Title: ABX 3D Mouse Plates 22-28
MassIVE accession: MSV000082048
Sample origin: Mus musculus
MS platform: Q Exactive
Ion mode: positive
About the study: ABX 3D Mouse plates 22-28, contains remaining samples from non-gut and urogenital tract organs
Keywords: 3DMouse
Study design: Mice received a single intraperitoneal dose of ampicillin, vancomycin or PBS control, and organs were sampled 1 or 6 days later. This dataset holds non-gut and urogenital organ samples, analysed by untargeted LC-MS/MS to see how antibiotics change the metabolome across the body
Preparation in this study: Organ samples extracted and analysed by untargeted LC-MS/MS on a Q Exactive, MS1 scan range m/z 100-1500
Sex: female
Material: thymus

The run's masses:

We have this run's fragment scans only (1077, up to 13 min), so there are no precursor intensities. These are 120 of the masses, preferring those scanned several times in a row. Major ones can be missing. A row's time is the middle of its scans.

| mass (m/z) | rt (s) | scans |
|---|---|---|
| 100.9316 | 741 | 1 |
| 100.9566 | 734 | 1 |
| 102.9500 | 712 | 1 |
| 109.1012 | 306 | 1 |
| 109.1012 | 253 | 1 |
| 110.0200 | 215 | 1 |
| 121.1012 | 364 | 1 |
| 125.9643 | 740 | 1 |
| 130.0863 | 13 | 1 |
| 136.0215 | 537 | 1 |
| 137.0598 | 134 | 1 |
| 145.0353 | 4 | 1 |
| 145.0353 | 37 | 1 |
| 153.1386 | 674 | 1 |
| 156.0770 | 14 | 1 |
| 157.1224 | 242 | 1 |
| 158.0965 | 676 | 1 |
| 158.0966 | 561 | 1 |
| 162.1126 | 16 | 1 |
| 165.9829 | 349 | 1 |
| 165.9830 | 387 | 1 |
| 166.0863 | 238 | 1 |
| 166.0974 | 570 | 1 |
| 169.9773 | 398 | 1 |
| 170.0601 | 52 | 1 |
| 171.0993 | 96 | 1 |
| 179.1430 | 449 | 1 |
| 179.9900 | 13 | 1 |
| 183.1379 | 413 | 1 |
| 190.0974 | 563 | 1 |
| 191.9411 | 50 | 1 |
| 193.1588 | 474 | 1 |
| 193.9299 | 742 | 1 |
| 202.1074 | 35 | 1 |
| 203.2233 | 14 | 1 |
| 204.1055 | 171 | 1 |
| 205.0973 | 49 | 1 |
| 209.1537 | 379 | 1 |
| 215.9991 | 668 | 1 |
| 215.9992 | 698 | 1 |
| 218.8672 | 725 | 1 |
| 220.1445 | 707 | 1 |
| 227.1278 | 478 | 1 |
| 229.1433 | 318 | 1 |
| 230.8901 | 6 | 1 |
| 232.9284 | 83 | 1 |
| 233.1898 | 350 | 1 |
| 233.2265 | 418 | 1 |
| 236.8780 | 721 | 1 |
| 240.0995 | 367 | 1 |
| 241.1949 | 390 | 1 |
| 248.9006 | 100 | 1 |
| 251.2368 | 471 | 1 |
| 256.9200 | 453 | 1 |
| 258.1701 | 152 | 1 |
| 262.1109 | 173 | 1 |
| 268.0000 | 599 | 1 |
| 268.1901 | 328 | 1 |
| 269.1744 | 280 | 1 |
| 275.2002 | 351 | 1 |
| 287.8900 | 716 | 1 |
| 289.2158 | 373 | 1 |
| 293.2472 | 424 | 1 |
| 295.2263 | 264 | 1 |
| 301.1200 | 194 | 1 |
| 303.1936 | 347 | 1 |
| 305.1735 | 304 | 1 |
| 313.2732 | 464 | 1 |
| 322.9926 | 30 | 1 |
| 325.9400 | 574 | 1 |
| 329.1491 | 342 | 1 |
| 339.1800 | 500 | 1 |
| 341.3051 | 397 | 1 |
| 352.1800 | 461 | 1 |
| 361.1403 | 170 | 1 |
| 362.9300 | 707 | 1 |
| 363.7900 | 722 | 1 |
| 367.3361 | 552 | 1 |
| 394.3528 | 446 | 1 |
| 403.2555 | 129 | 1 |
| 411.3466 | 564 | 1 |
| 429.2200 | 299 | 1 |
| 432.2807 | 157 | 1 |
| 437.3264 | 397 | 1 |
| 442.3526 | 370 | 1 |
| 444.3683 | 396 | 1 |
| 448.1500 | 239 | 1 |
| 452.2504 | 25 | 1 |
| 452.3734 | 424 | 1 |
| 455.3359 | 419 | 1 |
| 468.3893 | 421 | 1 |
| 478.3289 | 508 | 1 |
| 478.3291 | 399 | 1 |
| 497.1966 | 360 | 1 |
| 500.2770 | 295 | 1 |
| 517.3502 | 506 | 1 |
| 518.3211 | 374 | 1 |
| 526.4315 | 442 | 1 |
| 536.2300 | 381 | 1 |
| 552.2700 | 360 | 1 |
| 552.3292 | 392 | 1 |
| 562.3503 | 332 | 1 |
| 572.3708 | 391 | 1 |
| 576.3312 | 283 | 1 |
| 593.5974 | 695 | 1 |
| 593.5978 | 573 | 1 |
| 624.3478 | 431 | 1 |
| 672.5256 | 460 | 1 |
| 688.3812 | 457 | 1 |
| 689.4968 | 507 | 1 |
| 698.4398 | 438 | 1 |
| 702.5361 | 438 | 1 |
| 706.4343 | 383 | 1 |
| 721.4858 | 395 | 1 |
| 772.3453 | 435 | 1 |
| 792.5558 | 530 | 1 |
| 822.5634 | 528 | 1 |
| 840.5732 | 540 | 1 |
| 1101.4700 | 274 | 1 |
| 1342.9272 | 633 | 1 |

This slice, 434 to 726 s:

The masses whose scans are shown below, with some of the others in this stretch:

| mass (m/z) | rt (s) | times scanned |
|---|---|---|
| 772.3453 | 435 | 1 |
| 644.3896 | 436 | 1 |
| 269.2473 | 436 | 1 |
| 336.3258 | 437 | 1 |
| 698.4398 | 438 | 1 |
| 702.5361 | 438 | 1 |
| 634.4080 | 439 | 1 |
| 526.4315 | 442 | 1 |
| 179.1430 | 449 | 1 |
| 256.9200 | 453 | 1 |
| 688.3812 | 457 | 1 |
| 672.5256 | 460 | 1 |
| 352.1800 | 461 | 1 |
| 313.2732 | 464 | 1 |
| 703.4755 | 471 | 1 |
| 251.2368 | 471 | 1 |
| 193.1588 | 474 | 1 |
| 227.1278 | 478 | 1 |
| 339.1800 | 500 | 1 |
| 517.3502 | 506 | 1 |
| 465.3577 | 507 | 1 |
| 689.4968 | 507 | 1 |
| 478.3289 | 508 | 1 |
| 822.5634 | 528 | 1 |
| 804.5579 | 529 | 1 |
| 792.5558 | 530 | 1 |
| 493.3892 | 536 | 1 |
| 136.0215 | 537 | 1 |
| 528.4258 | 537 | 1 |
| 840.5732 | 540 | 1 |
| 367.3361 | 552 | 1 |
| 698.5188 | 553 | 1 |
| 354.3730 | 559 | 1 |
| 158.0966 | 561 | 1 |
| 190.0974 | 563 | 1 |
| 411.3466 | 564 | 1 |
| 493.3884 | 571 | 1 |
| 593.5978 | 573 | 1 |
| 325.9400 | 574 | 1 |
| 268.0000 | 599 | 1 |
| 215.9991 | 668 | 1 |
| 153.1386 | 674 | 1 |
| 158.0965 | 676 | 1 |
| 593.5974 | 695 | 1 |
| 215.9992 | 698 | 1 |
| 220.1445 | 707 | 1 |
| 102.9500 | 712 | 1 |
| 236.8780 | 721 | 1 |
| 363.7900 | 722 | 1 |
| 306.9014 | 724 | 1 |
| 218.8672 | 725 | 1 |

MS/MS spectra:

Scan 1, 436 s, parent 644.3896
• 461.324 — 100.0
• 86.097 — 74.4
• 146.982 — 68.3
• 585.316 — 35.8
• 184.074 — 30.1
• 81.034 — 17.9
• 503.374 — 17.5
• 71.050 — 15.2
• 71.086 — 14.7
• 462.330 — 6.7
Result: The ion is C31H60NNaO9P+. Estimated probability 1.00. Class: Glycerophospholipids.
Peak assignments:
  585.316 C28H51NaO9P+
  461.324 C26H46NaO5+
  146.982 C2H5NaO4P+
  86.097 C5H12N+
  81.034 C5H5O+
  71.086 C5H11+
  71.050 C4H7O+

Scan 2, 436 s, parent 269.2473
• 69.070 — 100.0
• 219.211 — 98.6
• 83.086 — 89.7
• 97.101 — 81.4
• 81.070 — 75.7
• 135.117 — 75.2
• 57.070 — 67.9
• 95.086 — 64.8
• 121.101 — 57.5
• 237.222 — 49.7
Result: The ion is C17H33O2+. Estimated probability 1.00. Class: Fatty Acyls.
Possible structures for C17H34O3 [M+H-H2O]+ (probability):
  methyl 7-hydroxyhexadecanoate, CCCCCCCCCC(O)CCCCCC(=O)OC 0.07
  methyl 10-hydroxyhexadecanoate, CCCCCCC(O)CCCCCCCCC(=O)OC 0.07
  methyl 8-hydroxyhexadecanoate, CCCCCCCCC(O)CCCCCCC(=O)OC 0.06
  methyl 6-hydroxyhexadecanoate, CCCCCCCCCCC(O)CCCCC(=O)OC 0.05
  methyl 9-hydroxyhexadecanoate, CCCCCCCC(O)CCCCCCCC(=O)OC 0.03
  none of these 0.72
Peak assignments:
  237.222 C16H29O+
  219.211 C16H27+
  135.117 C10H15+
  121.101 C9H13+
  97.101 C7H13+
  95.086 C7H11+
  83.086 C6H11+
  81.070 C6H9+
  69.070 C5H9+
  57.070 C4H9+

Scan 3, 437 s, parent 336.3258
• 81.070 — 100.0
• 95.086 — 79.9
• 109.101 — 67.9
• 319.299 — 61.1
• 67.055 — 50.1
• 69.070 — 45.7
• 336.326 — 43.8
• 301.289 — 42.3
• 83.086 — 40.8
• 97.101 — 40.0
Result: The ion is C22H42NO+. Estimated probability 0.99.
Peak assignments:
  336.326 precursor
  319.299 C22H39O+
  301.289 C22H37+
  109.101 C8H13+
  97.101 C7H13+
  95.086 C7H11+
  83.086 C6H11+
  81.070 C6H9+
  69.070 C5H9+
  67.055 C5H7+

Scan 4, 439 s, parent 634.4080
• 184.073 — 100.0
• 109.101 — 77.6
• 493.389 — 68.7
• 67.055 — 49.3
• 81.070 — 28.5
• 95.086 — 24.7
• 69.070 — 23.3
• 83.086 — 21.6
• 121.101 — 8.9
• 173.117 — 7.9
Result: The ion is C32H61NO9P+. Estimated probability 0.96. Class: Glycerophospholipids.
Peak assignments:
  493.389 C30H53O5+
  184.073 C5H15NO4P+
  173.117 C9H17O3+
  121.101 C9H13+
  109.101 C8H13+
  95.086 C7H11+
  83.086 C6H11+
  81.070 C6H9+
  69.070 C5H9+
  67.055 C5H7+

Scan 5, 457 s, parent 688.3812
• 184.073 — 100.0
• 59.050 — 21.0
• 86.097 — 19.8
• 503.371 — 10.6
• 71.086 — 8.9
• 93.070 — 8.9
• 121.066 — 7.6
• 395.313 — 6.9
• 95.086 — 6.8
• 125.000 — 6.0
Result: Tentative composition C32H60NNaO11P+. Estimated probability 0.78. Class: Glycerophospholipids. This ion alone may not settle the call.
Peak assignments:
  503.371 C29H52NaO5+
  395.313 C22H44NaO4+
  121.066 C8H9O+
  95.086 C7H11+
  93.070 C7H9+
  86.097 C5H12N+
  71.086 C5H11+
  59.050 C3H7O+

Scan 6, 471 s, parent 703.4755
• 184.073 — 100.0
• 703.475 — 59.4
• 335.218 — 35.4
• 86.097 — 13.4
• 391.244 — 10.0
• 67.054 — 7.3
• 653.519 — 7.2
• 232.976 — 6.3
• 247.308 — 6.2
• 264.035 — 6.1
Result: Low-mass fragments fit 86.097 C5H12N+, 67.054 C5H7+.

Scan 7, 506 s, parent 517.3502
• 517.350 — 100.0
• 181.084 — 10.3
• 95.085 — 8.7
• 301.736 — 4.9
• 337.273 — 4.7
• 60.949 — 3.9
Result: Tentative composition C29H50NaO6+. Estimated probability 0.89.
Peak assignments:
  517.350 precursor
  337.273 C19H38NaO3+
  181.084 C8H14NaO3+
  95.085 C7H11+

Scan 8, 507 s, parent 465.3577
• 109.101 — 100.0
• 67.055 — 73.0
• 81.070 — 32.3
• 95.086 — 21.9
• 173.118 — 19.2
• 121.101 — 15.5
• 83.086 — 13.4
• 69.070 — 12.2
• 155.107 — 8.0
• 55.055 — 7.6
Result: Formula only (level 4): C28H48O5, [M+H]+.
Peak assignments:
  173.118 C9H17O3+
  155.107 C9H15O2+
  121.101 C9H13+
  109.101 C8H13+
  95.086 C7H11+
  83.086 C6H11+
  81.070 C6H9+
  69.070 C5H9+
  67.055 C5H7+
  55.055 C4H7+

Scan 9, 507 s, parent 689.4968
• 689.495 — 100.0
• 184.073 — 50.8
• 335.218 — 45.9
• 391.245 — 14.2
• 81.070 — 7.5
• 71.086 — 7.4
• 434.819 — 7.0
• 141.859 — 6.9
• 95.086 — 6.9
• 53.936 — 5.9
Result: Low-mass fragments fit 95.086 C7H11+, 81.070 C6H9+, 71.086 C5H11+.

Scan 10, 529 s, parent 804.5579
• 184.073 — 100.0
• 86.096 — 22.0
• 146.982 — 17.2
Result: Lipid PC 38:7 (C46H78NO8P, [M+H]+); chains and positions are not fixed. Estimated probability 0.97.
Peak assignments:
  184.073 C5H15NO4P+
  86.096 C5H12N+

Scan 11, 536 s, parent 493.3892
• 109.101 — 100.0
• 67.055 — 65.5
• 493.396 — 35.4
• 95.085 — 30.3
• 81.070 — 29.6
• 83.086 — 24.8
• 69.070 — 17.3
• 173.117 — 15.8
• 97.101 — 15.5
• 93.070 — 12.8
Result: The ion is C30H53O5+. Estimated probability 0.92.
Peak assignments:
  173.117 C9H17O3+
  109.101 C8H13+
  97.101 C7H13+
  95.085 C7H11+
  93.070 C7H9+
  83.086 C6H11+
  81.070 C6H9+
  69.070 C5H9+
  67.055 C5H7+

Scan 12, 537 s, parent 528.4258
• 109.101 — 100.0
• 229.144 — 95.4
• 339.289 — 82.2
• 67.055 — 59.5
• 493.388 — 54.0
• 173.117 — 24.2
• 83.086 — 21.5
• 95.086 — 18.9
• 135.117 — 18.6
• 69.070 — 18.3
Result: The ion is C30H58NO6+. Estimated probability 1.00. Class: Glycerolipids.
Peak assignments:
  493.388 C30H53O5+
  339.289 C21H39O3+
  229.144 C12H21O4+
  173.117 C9H17O3+
  135.117 C10H15+
  109.101 C8H13+
  95.086 C7H11+
  83.086 C6H11+
  69.070 C5H9+
  67.055 C5H7+

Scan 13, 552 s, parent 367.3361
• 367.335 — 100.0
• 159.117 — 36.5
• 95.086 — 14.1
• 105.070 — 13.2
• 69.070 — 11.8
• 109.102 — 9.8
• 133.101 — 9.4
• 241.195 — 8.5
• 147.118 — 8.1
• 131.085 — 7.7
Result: Ion C27H43+, likely [M+H-2H2O]+ of C27H46O2; structure open. Estimated probability 0.88. Class: Steroids and steroid derivatives.
Peak assignments:
  367.335 precursor
  241.195 C18H25+
  159.117 C12H15+
  147.118 C11H15+
  133.101 C10H13+
  131.085 C10H11+
  109.102 C8H13+
  105.070 C8H9+
  95.086 C7H11+
  69.070 C5H9+

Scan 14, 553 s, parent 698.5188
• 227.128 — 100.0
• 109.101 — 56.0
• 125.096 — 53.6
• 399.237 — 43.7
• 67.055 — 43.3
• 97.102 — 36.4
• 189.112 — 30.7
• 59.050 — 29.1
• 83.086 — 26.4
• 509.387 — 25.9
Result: Tentative composition C39H72NO9+.
Peak assignments:
  399.237 C21H35O7+
  227.128 C12H19O4+
  189.112 C9H17O4+
  125.096 C8H13O+
  109.101 C8H13+
  97.102 C7H13+
  83.086 C6H11+
  67.055 C5H7+
  59.050 C3H7O+

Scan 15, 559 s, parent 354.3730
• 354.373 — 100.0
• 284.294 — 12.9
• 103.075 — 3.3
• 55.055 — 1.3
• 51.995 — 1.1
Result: Ion C23H48NO+, likely [M+H]+ of C23H47NO; structure open. Estimated probability 0.96.
Peak assignments:
  354.373 precursor
  284.294 C18H38NO+
  55.055 C4H7+

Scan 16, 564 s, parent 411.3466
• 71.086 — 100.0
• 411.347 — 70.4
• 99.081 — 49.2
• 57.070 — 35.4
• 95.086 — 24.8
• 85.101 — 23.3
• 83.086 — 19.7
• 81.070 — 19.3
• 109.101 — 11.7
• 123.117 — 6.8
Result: Ion C25H47O4+, likely [M+H-H2O]+ of C25H48O5; structure open. Estimated probability 0.97. Class: Glycerolipids.
Peak assignments:
  411.347 precursor
  123.117 C9H15+
  109.101 C8H13+
  99.081 C6H11O+
  95.086 C7H11+
  85.101 C6H13+
  83.086 C6H11+
  81.070 C6H9+
  71.086 C5H11+
  57.070 C4H9+

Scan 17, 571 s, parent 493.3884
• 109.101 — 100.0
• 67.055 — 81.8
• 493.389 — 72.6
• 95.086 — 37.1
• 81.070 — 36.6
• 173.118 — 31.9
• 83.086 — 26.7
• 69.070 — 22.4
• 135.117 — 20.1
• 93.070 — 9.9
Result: The ion is C30H53O5+. Estimated probability 0.92.
Peak assignments:
  493.389 precursor
  173.118 C9H17O3+
  135.117 C10H15+
  109.101 C8H13+
  95.086 C7H11+
  93.070 C7H9+
  83.086 C6H11+
  81.070 C6H9+
  69.070 C5H9+
  67.055 C5H7+

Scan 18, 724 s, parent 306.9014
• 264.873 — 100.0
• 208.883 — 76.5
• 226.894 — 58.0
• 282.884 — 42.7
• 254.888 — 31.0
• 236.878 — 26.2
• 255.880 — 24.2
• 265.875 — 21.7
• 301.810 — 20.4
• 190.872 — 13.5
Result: Reads as inorganic or metal-containing ion. Estimated probability 0.80.

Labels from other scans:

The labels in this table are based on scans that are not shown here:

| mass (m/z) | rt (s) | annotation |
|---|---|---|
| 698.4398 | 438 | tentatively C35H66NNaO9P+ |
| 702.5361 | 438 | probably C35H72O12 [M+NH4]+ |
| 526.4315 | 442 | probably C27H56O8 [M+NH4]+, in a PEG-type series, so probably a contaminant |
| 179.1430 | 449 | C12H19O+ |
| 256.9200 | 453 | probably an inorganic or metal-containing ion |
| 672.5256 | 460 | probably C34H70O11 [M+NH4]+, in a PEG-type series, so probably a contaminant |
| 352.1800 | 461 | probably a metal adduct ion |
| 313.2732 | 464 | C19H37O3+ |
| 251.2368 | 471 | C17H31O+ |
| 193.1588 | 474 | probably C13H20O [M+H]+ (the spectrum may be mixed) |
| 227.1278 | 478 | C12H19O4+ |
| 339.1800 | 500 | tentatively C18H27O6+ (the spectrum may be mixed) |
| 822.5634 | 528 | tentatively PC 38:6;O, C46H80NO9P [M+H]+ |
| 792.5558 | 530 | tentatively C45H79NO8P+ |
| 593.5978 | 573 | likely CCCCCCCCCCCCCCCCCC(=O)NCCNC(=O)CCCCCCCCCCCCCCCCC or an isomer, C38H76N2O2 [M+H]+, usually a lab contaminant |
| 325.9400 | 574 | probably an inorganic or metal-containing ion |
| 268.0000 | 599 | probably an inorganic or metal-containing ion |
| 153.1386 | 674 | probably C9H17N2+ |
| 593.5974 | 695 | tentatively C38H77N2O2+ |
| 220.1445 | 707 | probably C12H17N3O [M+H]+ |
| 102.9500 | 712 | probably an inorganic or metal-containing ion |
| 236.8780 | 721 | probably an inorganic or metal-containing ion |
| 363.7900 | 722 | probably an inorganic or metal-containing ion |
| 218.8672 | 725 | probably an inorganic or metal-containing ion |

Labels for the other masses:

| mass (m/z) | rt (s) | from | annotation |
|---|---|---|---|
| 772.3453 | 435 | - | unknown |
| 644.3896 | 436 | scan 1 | C31H60NNaO9P+ |
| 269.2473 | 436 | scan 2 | C17H33O2+ |
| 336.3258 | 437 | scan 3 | C22H42NO+ |
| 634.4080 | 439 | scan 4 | C32H61NO9P+ |
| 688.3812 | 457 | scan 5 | tentatively C32H60NNaO11P+ |
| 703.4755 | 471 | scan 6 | unknown |
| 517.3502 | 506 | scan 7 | tentatively C29H50NaO6+ |
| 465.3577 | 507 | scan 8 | probably C28H48O5 [M+H]+ |
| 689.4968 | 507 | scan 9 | unknown |
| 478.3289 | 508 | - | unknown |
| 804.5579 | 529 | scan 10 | PC 38:7, C46H78NO8P [M+H]+ |
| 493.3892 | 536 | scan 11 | C30H53O5+ |
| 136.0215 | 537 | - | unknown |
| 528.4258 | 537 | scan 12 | C30H58NO6+ |
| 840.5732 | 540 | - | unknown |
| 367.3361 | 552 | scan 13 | probably C27H46O2 [M+H-2H2O]+ |
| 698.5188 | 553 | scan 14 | tentatively C39H72NO9+ |
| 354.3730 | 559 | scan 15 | probably C23H47NO [M+H]+ |
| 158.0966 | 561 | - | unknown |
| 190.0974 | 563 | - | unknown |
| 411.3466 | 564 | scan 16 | probably C25H48O5 [M+H-H2O]+ |
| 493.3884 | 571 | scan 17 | C30H53O5+ |
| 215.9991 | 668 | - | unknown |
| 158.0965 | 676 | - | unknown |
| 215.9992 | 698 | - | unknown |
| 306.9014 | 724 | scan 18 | probably an inorganic or metal-containing ion |